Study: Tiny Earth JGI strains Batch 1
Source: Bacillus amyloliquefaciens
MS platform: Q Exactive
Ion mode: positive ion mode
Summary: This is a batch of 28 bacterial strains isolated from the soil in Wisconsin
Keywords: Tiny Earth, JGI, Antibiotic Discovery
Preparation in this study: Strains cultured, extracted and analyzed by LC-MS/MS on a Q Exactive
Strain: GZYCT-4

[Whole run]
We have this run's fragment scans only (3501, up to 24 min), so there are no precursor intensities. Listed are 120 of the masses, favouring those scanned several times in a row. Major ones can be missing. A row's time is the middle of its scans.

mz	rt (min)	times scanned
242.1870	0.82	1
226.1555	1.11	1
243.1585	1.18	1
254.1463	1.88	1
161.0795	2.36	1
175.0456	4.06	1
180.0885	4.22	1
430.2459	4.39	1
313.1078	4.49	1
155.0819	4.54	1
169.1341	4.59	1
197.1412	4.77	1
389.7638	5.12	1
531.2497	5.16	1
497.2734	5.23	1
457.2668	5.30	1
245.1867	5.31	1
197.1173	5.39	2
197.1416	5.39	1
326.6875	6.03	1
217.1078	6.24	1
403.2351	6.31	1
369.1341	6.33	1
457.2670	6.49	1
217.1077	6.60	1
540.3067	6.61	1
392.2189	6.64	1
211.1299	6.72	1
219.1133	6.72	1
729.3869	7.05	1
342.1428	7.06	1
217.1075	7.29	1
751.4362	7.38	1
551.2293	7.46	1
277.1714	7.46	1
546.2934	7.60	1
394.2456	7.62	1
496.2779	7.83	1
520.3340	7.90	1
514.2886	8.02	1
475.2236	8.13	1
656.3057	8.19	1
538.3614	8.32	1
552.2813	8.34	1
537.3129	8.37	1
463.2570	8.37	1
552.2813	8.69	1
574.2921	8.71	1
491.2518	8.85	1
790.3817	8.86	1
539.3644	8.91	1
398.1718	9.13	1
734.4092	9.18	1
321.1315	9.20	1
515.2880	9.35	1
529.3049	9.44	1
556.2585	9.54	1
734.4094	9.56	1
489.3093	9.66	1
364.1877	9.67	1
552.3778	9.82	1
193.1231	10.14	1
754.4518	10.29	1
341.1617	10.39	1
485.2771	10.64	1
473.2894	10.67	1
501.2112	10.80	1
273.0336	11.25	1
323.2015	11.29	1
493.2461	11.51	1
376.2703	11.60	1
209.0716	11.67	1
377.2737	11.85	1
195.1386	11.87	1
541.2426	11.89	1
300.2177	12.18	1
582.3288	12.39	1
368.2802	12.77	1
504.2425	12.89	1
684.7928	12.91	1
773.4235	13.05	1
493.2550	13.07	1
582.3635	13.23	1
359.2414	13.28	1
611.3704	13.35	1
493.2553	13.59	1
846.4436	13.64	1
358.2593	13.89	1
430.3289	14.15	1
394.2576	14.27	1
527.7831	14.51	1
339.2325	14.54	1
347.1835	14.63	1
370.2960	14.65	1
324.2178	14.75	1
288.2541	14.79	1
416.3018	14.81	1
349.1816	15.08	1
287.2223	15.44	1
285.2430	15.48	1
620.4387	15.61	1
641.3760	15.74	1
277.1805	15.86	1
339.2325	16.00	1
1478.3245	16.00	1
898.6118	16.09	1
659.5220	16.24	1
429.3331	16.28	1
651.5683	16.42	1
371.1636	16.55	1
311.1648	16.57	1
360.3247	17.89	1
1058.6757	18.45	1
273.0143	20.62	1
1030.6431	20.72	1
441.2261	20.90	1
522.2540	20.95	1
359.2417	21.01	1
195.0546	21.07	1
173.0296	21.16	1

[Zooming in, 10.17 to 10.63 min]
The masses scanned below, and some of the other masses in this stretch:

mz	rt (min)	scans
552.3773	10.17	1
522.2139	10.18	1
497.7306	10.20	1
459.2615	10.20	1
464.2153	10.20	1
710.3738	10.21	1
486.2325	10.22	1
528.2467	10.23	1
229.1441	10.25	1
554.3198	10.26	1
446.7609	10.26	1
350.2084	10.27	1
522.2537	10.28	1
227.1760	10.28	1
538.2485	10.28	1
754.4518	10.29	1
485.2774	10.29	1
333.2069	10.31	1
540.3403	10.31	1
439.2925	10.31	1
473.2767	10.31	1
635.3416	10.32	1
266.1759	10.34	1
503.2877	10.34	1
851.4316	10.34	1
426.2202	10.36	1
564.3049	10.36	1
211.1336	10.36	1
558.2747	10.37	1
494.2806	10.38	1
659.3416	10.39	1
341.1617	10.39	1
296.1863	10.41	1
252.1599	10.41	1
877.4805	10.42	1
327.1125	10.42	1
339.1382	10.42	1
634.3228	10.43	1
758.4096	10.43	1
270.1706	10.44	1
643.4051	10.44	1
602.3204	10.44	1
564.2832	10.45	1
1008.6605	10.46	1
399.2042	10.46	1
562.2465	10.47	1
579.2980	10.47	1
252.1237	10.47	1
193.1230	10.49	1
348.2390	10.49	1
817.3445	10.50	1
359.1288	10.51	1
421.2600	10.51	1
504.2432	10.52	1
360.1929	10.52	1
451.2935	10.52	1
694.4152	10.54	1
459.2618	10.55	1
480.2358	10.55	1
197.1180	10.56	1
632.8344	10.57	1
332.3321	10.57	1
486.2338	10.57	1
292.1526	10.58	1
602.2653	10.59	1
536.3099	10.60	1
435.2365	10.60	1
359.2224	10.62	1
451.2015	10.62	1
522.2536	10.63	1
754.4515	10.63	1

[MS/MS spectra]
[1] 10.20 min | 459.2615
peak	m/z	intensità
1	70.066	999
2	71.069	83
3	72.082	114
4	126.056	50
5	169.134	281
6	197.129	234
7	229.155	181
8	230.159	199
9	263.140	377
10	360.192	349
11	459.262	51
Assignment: Ion C24H35N4O5+, likely [M+H]+ of C24H34N4O5; structure open. Class: Polypeptides.
Fragment ions: 70.066 C4H8N+ | 72.082 C4H10N+ | 126.056 C6H8NO2+ | 169.134 C9H17N2O+ | 197.129 C10H17N2O2+ | 229.155 C11H21N2O3+ | 263.140 C14H19N2O3+ | 360.192 C19H26N3O4+ loss of C5H9NO | 459.262 C24H35N4O5+ precursor
Candidates for C24H34N4O5 [M+H]+, with the chance of each: CC(C)C(N)C(=O)N1CCCC1C(=O)N1CCCC1C(=O)NC(Cc1ccccc1)C(=O)O (in silico) 22% | none of these 78%

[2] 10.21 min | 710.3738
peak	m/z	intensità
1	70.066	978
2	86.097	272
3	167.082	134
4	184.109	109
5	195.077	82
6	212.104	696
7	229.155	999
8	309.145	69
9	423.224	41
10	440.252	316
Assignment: Ion C32H52N7O11+, likely [M+H]+ of C32H51N7O11; structure open. Class: Peptidomimetics.
Fragment ions: 70.066 C4H8N+ | 86.097 C5H12N+ | 167.082 C8H11N2O2+ | 184.109 C8H14N3O2+ | 195.077 C9H11N2O3+ | 212.104 C9H14N3O3+ | 229.155 C11H21N2O3+ | 423.224 C19H35O10+

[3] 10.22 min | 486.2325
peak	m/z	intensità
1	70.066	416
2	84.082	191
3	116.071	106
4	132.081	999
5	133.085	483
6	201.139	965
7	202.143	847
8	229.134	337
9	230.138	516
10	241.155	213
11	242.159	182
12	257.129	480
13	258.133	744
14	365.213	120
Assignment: Small ions: 132.081 C9H10N+, 116.071 C5H10NO2+, 84.082 C5H10N+. Formula: undetermined. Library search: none.

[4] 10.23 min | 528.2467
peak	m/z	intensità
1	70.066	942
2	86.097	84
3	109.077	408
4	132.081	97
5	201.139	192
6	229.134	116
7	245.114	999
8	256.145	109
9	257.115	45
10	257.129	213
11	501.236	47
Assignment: Small ions: 132.081 C9H10N+, 109.077 C6H9N2+, 86.097 C5H12N+. Formula: undetermined. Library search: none.

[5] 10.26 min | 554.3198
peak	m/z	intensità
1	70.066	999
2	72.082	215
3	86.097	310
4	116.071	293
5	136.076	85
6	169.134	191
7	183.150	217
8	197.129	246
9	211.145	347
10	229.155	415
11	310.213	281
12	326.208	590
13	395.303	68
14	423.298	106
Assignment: Ion C26H44N5O8+, likely [M+H]+ of C26H43N5O8; structure open.
Fragment ions: 70.066 C4H8N+ | 72.082 C4H10N+ | 86.097 C5H12N+ | 116.071 C5H10NO2+ | 136.076 C8H10NO+ | 169.134 C9H17N2O+ | 183.150 C10H19N2O+ | 197.129 C10H17N2O2+ | 211.145 C11H19N2O2+ | 229.155 C11H21N2O3+ | 310.213 C16H28N3O3+ | 326.208 C16H28N3O4+

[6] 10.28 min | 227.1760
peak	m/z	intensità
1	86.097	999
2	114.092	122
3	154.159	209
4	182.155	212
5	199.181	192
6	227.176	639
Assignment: Ion formula C12H23N2O2+; adduct and structure open. Class: Carboxylic acids and derivatives. May be an in-source fragment.
Fragment ions: 86.097 C5H12N+ | 114.092 C6H12NO+ | 154.159 C10H20N+ loss of C2H3NO2 | 182.155 C11H20NO+ loss of CH3NO | 199.181 C11H23N2O+ loss of CO | 227.176 C12H23N2O2+ precursor

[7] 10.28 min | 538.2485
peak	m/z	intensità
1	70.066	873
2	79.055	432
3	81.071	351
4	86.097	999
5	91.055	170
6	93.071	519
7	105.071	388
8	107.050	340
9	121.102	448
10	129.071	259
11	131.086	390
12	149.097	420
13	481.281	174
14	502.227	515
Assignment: Ion C27H40NO8S+, likely [M+H]+ of C27H39NO8S; structure open.
Fragment ions: 70.066 C4H8N+ | 79.055 C6H7+ | 81.071 C6H9+ | 86.097 C5H12N+ | 91.055 C7H7+ | 93.071 C7H9+ | 105.071 C8H9+ | 107.050 C7H7O+ | 121.102 C9H13+ | 129.071 C10H9+ | 131.086 C10H11+ | 149.097 C10H13O+ | 502.227 C27H36NO6S+ loss of 2 H2O

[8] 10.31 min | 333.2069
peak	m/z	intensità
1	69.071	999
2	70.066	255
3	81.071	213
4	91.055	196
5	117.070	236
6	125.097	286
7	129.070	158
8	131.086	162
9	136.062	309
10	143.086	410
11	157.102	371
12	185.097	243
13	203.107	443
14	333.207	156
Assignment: Small ions: 157.102 C12H13+, 143.086 C11H11+, 131.086 C10H11+, 129.070 C10H9+, 125.097 C8H13O+, 117.070 C9H9+, 91.055 C7H7+, 81.071 C6H9+. Formula: undetermined. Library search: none.

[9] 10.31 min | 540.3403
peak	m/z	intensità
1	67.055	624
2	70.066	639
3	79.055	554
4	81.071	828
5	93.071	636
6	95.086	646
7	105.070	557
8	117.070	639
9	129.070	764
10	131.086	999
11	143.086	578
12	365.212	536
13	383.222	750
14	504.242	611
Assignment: Ion C26H46N5O7+, likely [M+H]+ of C26H45N5O7; structure open. Class: Polypeptides. This scan alone may not settle the call.
Fragment ions: 67.055 C5H7+ | 70.066 C4H8N+ | 79.055 C6H7+ | 81.071 C6H9+ | 93.071 C7H9+ | 95.086 C7H11+ | 105.070 C8H9+ | 117.070 C9H9+ | 129.070 C10H9+ | 131.086 C10H11+ | 143.086 C11H11+
Candidates for C26H45N5O7 [M+H]+, with the chance of each: CCC(C)C(N)C(=O)N1CCCC1C(=O)N1CCCC1C(=O)NC(CC(C)C)C(=O)NC(C(=O)O)C(C)O 6% | CCC(C)C(N)C(=O)N1CCCC1C(=O)N1CCCC1C(=O)NC(C(=O)NC(C(=O)O)C(C)O)C(C)CC (in silico) 4% | none of these 90%

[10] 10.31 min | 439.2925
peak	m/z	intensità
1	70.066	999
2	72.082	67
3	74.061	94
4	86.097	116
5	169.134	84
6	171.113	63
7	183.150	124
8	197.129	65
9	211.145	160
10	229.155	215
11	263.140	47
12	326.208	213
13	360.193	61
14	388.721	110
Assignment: Ion C22H39N4O5+, likely [M+H]+ of C22H38N4O5; structure open.
Fragment ions: 70.066 C4H8N+ | 72.082 C4H10N+ | 74.061 C3H8NO+ | 86.097 C5H12N+ | 169.134 C9H17N2O+ | 171.113 C8H15N2O2+ | 183.150 C10H19N2O+ | 197.129 C10H17N2O2+ | 211.145 C11H19N2O2+ | 229.155 C11H21N2O3+ | 263.140 C14H19N2O3+ | 326.208 C16H28N3O4+

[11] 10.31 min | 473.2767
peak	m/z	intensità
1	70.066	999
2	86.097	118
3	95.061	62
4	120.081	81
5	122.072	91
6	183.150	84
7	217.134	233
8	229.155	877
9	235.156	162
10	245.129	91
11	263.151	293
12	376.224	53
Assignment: Ion C25H37N4O5+, likely [M+H]+ of C25H36N4O5; structure open. Class: Polypeptides.
Fragment ions: 70.066 C4H8N+ | 86.097 C5H12N+ | 95.061 C5H7N2+ | 120.081 C8H10N+ | 122.072 C6H8N3+ | 183.150 C10H19N2O+ | 217.134 C13H17N2O+ | 229.155 C11H21N2O3+ | 235.156 C12H19N4O+ | 245.129 C14H17N2O2+ | 263.151 C13H19N4O2+ | 376.224 C20H30N3O4+ loss of C5H7NO
Candidates for C25H36N4O5 [M+H]+, with the chance of each: CCC(C)C(NC(=O)C1CCCN1C(=O)C(Cc1ccccc1)NC(=O)C1CCCN1)C(=O)O (in silico) 10% | CC(C)CC(NC(=O)C1CCCN1C(=O)C(Cc1ccccc1)NC(=O)C1CCCN1)C(=O)O (in silico) 3% | none of these 87%

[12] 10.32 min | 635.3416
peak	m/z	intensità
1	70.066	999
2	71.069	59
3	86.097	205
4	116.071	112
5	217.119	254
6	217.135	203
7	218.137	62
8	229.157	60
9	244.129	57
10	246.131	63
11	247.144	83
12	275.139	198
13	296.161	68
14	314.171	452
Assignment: Small ions: 116.071 C5H10NO2+. Formula: undetermined. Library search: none.

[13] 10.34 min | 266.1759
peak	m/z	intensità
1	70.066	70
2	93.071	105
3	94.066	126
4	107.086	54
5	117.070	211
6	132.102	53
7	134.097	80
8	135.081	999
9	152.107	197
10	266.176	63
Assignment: Ion formula C15H24NO3+; adduct and structure open.
Fragment ions: 70.066 C4H8N+ | 93.071 C7H9+ | 94.066 C6H8N+ | 107.086 C8H11+ | 117.070 C9H9+ | 132.102 C6H14NO2+ | 134.097 C9H12N+ | 135.081 C9H11O+ | 152.107 C9H14NO+ | 266.176 C15H24NO3+ precursor

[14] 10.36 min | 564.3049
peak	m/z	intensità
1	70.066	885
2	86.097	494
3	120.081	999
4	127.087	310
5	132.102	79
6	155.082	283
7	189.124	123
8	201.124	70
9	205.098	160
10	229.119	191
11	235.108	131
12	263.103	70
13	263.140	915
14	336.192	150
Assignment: Best ion formula, uncertain: C27H42N5O8+.
Fragment ions: 70.066 C4H8N+ | 86.097 C5H12N+ | 120.081 C8H10N+ | 127.087 C6H11N2O+ | 132.102 C6H14NO2+ | 155.082 C7H11N2O2+ | 189.124 C8H17N2O3+ | 201.124 C9H17N2O3+ | 205.098 C11H13N2O2+ | 229.119 C10H17N2O4+ | 235.108 C12H15N2O3+ | 263.103 C13H15N2O4+ | 263.140 C14H19N2O3+ | 336.192 C17H26N3O4+

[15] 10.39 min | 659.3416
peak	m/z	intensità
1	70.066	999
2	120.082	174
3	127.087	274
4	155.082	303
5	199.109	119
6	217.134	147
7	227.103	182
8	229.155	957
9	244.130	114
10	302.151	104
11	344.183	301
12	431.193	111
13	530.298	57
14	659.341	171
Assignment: Ion C32H47N6O9+, likely [M+H]+ of C32H46N6O9; structure open.
Fragment ions: 70.066 C4H8N+ | 120.082 C8H10N+ | 127.087 C6H11N2O+ | 155.082 C7H11N2O2+ | 199.109 C9H15N2O3+ | 217.134 C13H17N2O+ | 227.103 C10H15N2O4+ | 229.155 C11H21N2O3+ | 244.130 C10H18N3O4+ | 302.151 C16H20N3O3+ | 344.183 C15H26N3O6+ | 431.193 C21H27N4O6+ | 659.341 C32H47N6O9+ precursor

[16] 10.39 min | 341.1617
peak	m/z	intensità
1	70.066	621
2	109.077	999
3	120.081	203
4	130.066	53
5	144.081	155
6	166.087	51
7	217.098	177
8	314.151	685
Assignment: Ion C18H21N4O3+, likely [M+H]+ of C18H20N4O3; structure open. Class: Carboxylic acids and derivatives.
Fragment ions: 70.066 C4H8N+ | 109.077 C6H9N2+ | 120.081 C8H10N+ | 130.066 C9H8N+ | 144.081 C10H10N+ | 166.087 C9H12NO2+ | 217.098 C12H13N2O2+ | 314.151 C17H20N3O3+ loss of HCN
Candidates for C18H20N4O3 [M+H]+, with the chance of each: N#CCN1CCCC1C(=O)NC(Cc1c[nH]c2ccccc12)C(=O)O (in silico) 20% | none of these 80%

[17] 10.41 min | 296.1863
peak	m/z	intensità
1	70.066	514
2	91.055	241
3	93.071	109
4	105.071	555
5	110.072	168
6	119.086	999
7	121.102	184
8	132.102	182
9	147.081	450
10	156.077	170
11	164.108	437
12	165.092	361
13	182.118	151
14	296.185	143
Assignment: Ion formula C16H26NO4+; adduct and structure open.
Fragment ions: 70.066 C4H8N+ | 91.055 C7H7+ | 93.071 C7H9+ | 105.071 C8H9+ | 119.086 C9H11+ | 121.102 C9H13+ | 132.102 C6H14NO2+ | 147.081 C10H11O+ | 164.108 C10H14NO+ | 165.092 C10H13O2+ | 182.118 C10H16NO2+ | 296.185 C16H26NO4+ precursor

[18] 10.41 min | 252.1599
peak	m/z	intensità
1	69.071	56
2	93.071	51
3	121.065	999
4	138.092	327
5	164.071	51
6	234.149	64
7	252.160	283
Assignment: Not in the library, but it fragments like 3-hydroxypentanoyl tyramine (CCC(O)CC(=O)NCCc1ccc(O)cc1) offset by +14.0157 = +CH2. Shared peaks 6, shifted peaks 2. Formula C14H21NO3, [M+H]+. Likely change: one more CH2 (methylated form or homolog).
Fragment ions: 69.071 C5H9+ | 93.071 C7H9+ | 121.065 C8H9O+ | 138.092 C8H12NO+ | 164.071 C9H10NO2+ loss of C5H12O | 234.149 C14H20NO2+ loss of H2O | 252.160 C14H22NO3+ precursor

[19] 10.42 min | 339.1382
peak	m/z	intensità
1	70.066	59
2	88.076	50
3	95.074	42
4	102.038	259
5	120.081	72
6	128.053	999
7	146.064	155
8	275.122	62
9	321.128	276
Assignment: Ion C16H23N2O4S+, likely [M+H]+ of C16H22N2O4S; structure open. Class: Carboxylic acids and derivatives.
Fragment ions: 70.066 C4H8N+ | 88.076 C4H10NO+ | 102.038 C4H8NS+ | 120.081 C8H10N+ | 128.053 C6H10NS+ | 146.064 C6H12NOS+ | 275.122 C15H19N2OS+ loss of CH2O2 + H2O | 321.128 C16H21N2O3S+ loss of H2O

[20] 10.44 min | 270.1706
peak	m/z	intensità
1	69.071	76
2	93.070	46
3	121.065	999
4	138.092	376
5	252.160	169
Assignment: Ion C14H24NO4+, likely [M+H]+ of C14H23NO4; structure open.
Fragment ions: 69.071 C5H9+ | 93.070 C7H9+ | 121.065 C8H9O+ | 138.092 C8H12NO+ | 252.160 C14H22NO3+ loss of H2O

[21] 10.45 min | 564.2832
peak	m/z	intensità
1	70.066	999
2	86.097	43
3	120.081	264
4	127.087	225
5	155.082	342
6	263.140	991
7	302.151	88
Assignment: Ion formula C30H38N5O6+; adduct and structure open. Class: Polypeptides.
Fragment ions: 70.066 C4H8N+ | 86.097 C5H12N+ | 120.081 C8H10N+ | 127.087 C6H11N2O+ | 155.082 C7H11N2O2+ | 263.140 C14H19N2O3+ | 302.151 C16H20N3O3+

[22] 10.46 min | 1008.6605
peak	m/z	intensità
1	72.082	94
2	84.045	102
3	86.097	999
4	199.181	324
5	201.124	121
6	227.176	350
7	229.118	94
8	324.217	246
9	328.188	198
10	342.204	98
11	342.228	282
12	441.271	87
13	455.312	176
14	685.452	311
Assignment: Ion C51H90N7O13+, likely [M+H]+ of C51H89N7O13; structure open. Class: Peptidomimetics.
Fragment ions: 72.082 C4H10N+ | 84.045 C4H6NO+ | 86.097 C5H12N+ | 199.181 C11H23N2O+ | 201.124 C9H17N2O3+ | 227.176 C12H23N2O2+ | 229.118 C10H17N2O4+ | 324.217 C18H30NO4+ | 328.188 C15H26N3O5+ | 342.228 C18H32NO5+ | 441.271 C20H41O10+ | 455.312 C24H43N2O6+

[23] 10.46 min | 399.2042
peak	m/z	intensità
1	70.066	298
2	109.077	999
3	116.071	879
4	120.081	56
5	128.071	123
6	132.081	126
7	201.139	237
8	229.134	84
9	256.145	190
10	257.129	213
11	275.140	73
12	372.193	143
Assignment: Ion C21H27N4O4+, likely [M+H]+ of C21H26N4O4; structure open. Class: Carboxylic acids and derivatives.
Fragment ions: 70.066 C4H8N+ | 109.077 C6H9N2+ | 116.071 C5H10NO2+ | 120.081 C8H10N+ | 128.071 C6H10NO2+ | 132.081 C9H10N+ | 201.139 C13H17N2+ | 229.134 C14H17N2O+ | 256.145 C15H18N3O+ | 257.129 C15H17N2O2+ | 275.140 C15H19N2O3+ | 372.193 C20H26N3O4+ loss of HCN
Candidates for C21H26N4O4 [M+H]+, with the chance of each: N#CCN1CCCC1C(=O)NC(Cc1ccccc1)C(=O)N1CCCC1C(=O)O (in silico) 17% | none of these 83%

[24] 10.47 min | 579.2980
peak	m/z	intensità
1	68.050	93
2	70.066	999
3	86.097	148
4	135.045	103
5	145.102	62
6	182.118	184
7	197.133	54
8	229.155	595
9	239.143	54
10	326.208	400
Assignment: Small ions: 145.102 C11H13+, 86.097 C5H12N+. Formula: undetermined. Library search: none.

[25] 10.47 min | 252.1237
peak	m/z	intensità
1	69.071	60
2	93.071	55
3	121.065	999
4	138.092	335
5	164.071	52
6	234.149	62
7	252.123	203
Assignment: Ion C13H18NO4+, likely [M+H]+ of C13H17NO4; structure open.
Fragment ions: 69.071 C5H9+ | 93.071 C7H9+ | 121.065 C8H9O+ | 138.092 C8H12NO+ | 164.071 C9H10NO2+ loss of C4H8O2 | 252.123 C13H18NO4+ precursor

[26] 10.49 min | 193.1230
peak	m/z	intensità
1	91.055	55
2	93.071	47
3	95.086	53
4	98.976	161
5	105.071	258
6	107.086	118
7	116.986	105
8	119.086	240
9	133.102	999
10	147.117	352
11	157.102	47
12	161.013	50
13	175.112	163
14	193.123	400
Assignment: Ion formula C12H17O2+; adduct and structure open.
Fragment ions: 91.055 C7H7+ | 93.071 C7H9+ | 95.086 C7H11+ loss of C5H6O2 | 105.071 C8H9+ loss of C4H8O2 | 107.086 C8H11+ loss of C4H6O2 | 119.086 C9H11+ loss of C3H6O2 | 133.102 C10H13+ loss of C2H4O2 | 147.117 C11H15+ loss of CH2O2 | 157.102 C12H13+ loss of 2 H2O | 175.112 C12H15O+ loss of H2O | 193.123 C12H17O2+ precursor

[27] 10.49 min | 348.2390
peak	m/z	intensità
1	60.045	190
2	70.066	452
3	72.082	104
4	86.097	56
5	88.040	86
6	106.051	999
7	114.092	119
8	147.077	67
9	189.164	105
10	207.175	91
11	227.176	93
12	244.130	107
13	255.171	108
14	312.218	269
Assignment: Ion C17H34NO6+, likely [M+H]+ of C17H33NO6; structure open.
Fragment ions: 60.045 C2H6NO+ | 70.066 C4H8N+ | 72.082 C4H10N+ | 86.097 C5H12N+ | 88.040 C3H6NO2+ | 106.051 C3H8NO3+ | 114.092 C6H12NO+ | 189.164 C14H21+ | 207.175 C14H23O+ | 312.218 C17H30NO4+ loss of 2 H2O

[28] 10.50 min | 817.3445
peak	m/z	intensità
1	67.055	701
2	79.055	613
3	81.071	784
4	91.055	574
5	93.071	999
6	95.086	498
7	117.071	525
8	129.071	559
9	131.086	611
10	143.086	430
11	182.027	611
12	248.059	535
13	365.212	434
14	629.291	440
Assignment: Small ions: 143.086 C11H11+, 131.086 C10H11+, 129.071 C10H9+, 117.071 C9H9+, 93.071 C7H9+, 91.055 C7H7+. Formula: undetermined. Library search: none.

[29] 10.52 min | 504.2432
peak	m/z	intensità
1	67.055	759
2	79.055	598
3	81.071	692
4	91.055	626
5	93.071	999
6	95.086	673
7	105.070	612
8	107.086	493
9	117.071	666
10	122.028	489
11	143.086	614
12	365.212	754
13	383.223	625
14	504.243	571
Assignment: Best ion formula, uncertain: C27H38NO6S+.
Fragment ions: 67.055 C5H7+ | 79.055 C6H7+ | 81.071 C6H9+ | 91.055 C7H7+ | 93.071 C7H9+ | 95.086 C7H11+ | 105.070 C8H9+ | 107.086 C8H11+ | 117.071 C9H9+ | 122.028 C3H8NO2S+ | 143.086 C11H11+ | 365.212 C24H29O3+ | 383.223 C24H31O4+ | 504.243 C27H38NO6S+ precursor

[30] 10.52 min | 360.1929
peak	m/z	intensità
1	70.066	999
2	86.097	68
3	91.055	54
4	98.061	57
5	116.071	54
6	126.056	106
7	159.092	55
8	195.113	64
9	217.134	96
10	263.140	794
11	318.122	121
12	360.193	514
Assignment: Ion formula C19H26N3O4+; adduct and structure open. Class: Polypeptides. May be an in-source fragment.
Fragment ions: 70.066 C4H8N+ | 86.097 C5H12N+ | 91.055 C7H7+ | 98.061 C5H8NO+ | 116.071 C5H10NO2+ | 126.056 C6H8NO2+ | 159.092 C10H11N2+ | 195.113 C10H15N2O2+ | 217.134 C13H17N2O+ | 263.140 C14H19N2O3+ loss of C5H7NO | 360.193 C19H26N3O4+ precursor

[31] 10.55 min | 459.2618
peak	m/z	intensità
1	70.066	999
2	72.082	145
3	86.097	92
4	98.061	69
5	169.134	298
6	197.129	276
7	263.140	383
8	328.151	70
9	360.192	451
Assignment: Ion C24H35N4O5+, likely [M+H]+ of C24H34N4O5; structure open. Class: Polypeptides.
Fragment ions: 70.066 C4H8N+ | 72.082 C4H10N+ | 86.097 C5H12N+ | 98.061 C5H8NO+ | 169.134 C9H17N2O+ | 197.129 C10H17N2O2+ | 263.140 C14H19N2O3+ | 360.192 C19H26N3O4+ loss of C5H9NO
Candidates for C24H34N4O5 [M+H]+, with the chance of each: CC(C)C(N)C(=O)N1CCCC1C(=O)N1CCCC1C(=O)NC(Cc1ccccc1)C(=O)O (in silico) 22% | none of these 78%

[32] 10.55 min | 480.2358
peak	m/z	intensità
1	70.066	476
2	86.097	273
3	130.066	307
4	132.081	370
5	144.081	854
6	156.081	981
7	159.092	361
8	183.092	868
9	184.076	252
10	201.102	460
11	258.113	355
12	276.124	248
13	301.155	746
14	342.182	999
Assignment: Ion C23H34N3O8+, likely [M+H]+ of C23H33N3O8; structure open. Class: Carboxylic acids and derivatives.
Fragment ions: 70.066 C4H8N+ | 86.097 C5H12N+ | 130.066 C9H8N+ | 132.081 C9H10N+ | 144.081 C10H10N+ | 156.081 C11H10N+ | 159.092 C10H11N2+ | 183.092 C12H11N2+ | 184.076 C12H10NO+ | 201.102 C12H13N2O+ | 258.113 C15H16NO3+ | 276.124 C15H18NO4+ | 301.155 C17H21N2O3+ | 342.182 C19H24N3O3+

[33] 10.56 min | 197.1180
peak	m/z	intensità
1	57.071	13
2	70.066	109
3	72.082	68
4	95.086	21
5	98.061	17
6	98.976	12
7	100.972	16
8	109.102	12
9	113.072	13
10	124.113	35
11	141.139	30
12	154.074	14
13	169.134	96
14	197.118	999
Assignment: Small ions: 124.113 C8H14N+, 109.102 C8H13+, 95.086 C7H11+. Formula: undetermined. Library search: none.

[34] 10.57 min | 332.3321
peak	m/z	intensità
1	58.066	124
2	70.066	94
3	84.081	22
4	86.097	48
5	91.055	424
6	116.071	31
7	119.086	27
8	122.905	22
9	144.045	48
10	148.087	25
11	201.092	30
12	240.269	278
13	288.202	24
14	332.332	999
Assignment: [M]+ of C23H42N: Benzyl-dimethyl-tetradecylammonium, CCCCCCCCCCCCCC[N+](C)(C)Cc1ccccc1, or an isomer much like it. Class: Benzene and substituted derivatives.
Fragment ions: 58.066 C3H8N+ | 70.066 C4H8N+ | 84.081 C5H10N+ | 86.097 C5H12N+ | 91.055 C7H7+ | 119.086 C9H11+ | 240.269 C16H34N+ loss of C7H8 | 332.332 C23H42N+ precursor

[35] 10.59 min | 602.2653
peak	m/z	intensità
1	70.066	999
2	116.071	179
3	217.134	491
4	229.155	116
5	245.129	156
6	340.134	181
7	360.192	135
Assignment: Ion C29H40N5O7S+, likely [M+H]+ of C29H39N5O7S; structure open. Class: Polypeptides.
Fragment ions: 70.066 C4H8N+ | 116.071 C5H10NO2+ | 217.134 C13H17N2O+ | 229.155 C11H21N2O3+ | 245.129 C14H17N2O2+ | 340.134 C15H22N3O4S+ | 360.192 C11H30N5O6S+
Candidates for C29H39N5O7S [M+H]+, with the chance of each: CSCCC(NC(=O)C1CCC(=O)N1)C(=O)N1CCCC1C(=O)NC(Cc1ccccc1)C(=O)N1CCCC1C(=O)O (in silico) 21% | none of these 79%

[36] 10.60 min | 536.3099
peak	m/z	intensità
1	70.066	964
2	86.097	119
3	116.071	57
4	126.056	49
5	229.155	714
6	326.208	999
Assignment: Ion C26H42N5O7+, likely [M+H]+ of C26H41N5O7; structure open. Class: Polypeptides.
Fragment ions: 70.066 C4H8N+ | 86.097 C5H12N+ | 116.071 C5H10NO2+ | 126.056 C6H8NO2+ | 229.155 C11H21N2O3+ | 326.208 C16H28N3O4+
Candidates for C26H41N5O7 [M+H]+, with the chance of each: CC(C)CC(NC(=O)C1CCCN1C(=O)C1CCCN1C(=O)C(NC(=O)C1CCC(=O)N1)C(C)C)C(=O)O (in silico) 8% | CCC(C)C(NC(=O)C1CCCN1C(=O)C1CCCN1C(=O)C(NC(=O)C1CCC(=O)N1)C(C)C)C(=O)O (in silico) 5% | none of these 87%

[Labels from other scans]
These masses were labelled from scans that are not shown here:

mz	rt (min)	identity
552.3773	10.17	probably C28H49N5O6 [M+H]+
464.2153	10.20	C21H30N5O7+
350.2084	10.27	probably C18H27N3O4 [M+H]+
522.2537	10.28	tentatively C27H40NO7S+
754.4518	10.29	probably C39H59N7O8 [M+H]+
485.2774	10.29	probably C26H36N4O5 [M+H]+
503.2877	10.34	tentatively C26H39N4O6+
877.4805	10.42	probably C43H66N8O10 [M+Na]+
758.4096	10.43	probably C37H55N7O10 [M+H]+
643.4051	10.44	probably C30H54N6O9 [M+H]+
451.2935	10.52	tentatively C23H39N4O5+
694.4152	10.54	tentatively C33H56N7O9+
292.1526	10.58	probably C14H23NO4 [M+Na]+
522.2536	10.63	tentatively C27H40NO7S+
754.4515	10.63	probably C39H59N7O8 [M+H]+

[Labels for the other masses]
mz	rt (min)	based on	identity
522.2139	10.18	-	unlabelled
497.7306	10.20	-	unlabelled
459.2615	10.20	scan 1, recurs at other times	probably C24H34N4O5 [M+H]+ (perhaps background, or a peak's tail)
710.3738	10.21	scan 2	probably C32H51N7O11 [M+H]+
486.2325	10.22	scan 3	unlabelled
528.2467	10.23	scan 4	unlabelled
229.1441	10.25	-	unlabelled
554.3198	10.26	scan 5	probably C26H43N5O8 [M+H]+
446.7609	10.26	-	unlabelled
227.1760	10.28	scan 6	C12H23N2O2+
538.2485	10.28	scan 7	probably C27H39NO8S [M+H]+
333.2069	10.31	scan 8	unlabelled
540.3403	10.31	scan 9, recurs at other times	probably C26H45N5O7 [M+H]+ (perhaps background, or a peak's tail)
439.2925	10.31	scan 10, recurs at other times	probably C22H38N4O5 [M+H]+ (perhaps background, or a peak's tail)
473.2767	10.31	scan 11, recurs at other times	probably C25H36N4O5 [M+H]+ (perhaps background, or a peak's tail)
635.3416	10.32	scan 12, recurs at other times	unlabelled (perhaps background, or a peak's tail)
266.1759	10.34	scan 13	C15H24NO3+
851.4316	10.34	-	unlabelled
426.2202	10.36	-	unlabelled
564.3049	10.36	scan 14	tentatively C27H42N5O8+
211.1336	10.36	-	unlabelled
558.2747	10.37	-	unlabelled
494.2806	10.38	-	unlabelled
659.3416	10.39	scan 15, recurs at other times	probably C32H46N6O9 [M+H]+ (perhaps background, or a peak's tail)
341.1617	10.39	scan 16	probably C18H20N4O3 [M+H]+
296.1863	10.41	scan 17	C16H26NO4+
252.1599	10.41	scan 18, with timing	probably [M+H-H2O]+ of the molecule that gives 270.1706 (C14H23NO4)
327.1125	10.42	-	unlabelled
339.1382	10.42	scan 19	probably C16H22N2O4S [M+H]+
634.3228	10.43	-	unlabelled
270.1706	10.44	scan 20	probably C14H23NO4 [M+H]+
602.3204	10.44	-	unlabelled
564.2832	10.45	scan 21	C30H38N5O6+
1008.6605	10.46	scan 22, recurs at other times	probably C51H89N7O13 [M+H]+ (perhaps background, or a peak's tail)
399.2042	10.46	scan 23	probably C21H26N4O4 [M+H]+
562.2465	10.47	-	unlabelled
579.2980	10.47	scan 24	unlabelled
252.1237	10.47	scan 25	probably C13H17NO4 [M+H]+
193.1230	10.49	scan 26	C12H17O2+
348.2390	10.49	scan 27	probably C17H33NO6 [M+H]+
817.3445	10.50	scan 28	unlabelled
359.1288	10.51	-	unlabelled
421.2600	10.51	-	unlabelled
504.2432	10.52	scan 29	tentatively C27H38NO6S+
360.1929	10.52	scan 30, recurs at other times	C19H26N3O4+ (perhaps background, or a peak's tail)
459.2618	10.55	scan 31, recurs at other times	probably C24H34N4O5 [M+H]+ (perhaps background, or a peak's tail)
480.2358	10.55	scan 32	probably C23H33N3O8 [M+H]+
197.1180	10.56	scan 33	unlabelled
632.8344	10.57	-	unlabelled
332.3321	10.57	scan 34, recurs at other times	Benzyl-dimethyl-tetradecylammonium or an isomer, C23H42N [M]+, usually a lab contaminant (perhaps background, or a peak's tail)
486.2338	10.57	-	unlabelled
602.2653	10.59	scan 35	probably C29H39N5O7S [M+H]+
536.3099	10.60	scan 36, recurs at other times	probably C26H41N5O7 [M+H]+ (perhaps background, or a peak's tail)
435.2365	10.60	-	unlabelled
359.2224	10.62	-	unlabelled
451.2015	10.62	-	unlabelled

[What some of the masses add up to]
- At 10.44 min, 2 masses probably come from one molecule, C14H23NO4: 270.1706 [M+H]+ and 252.1599 [M+H-H2O]+.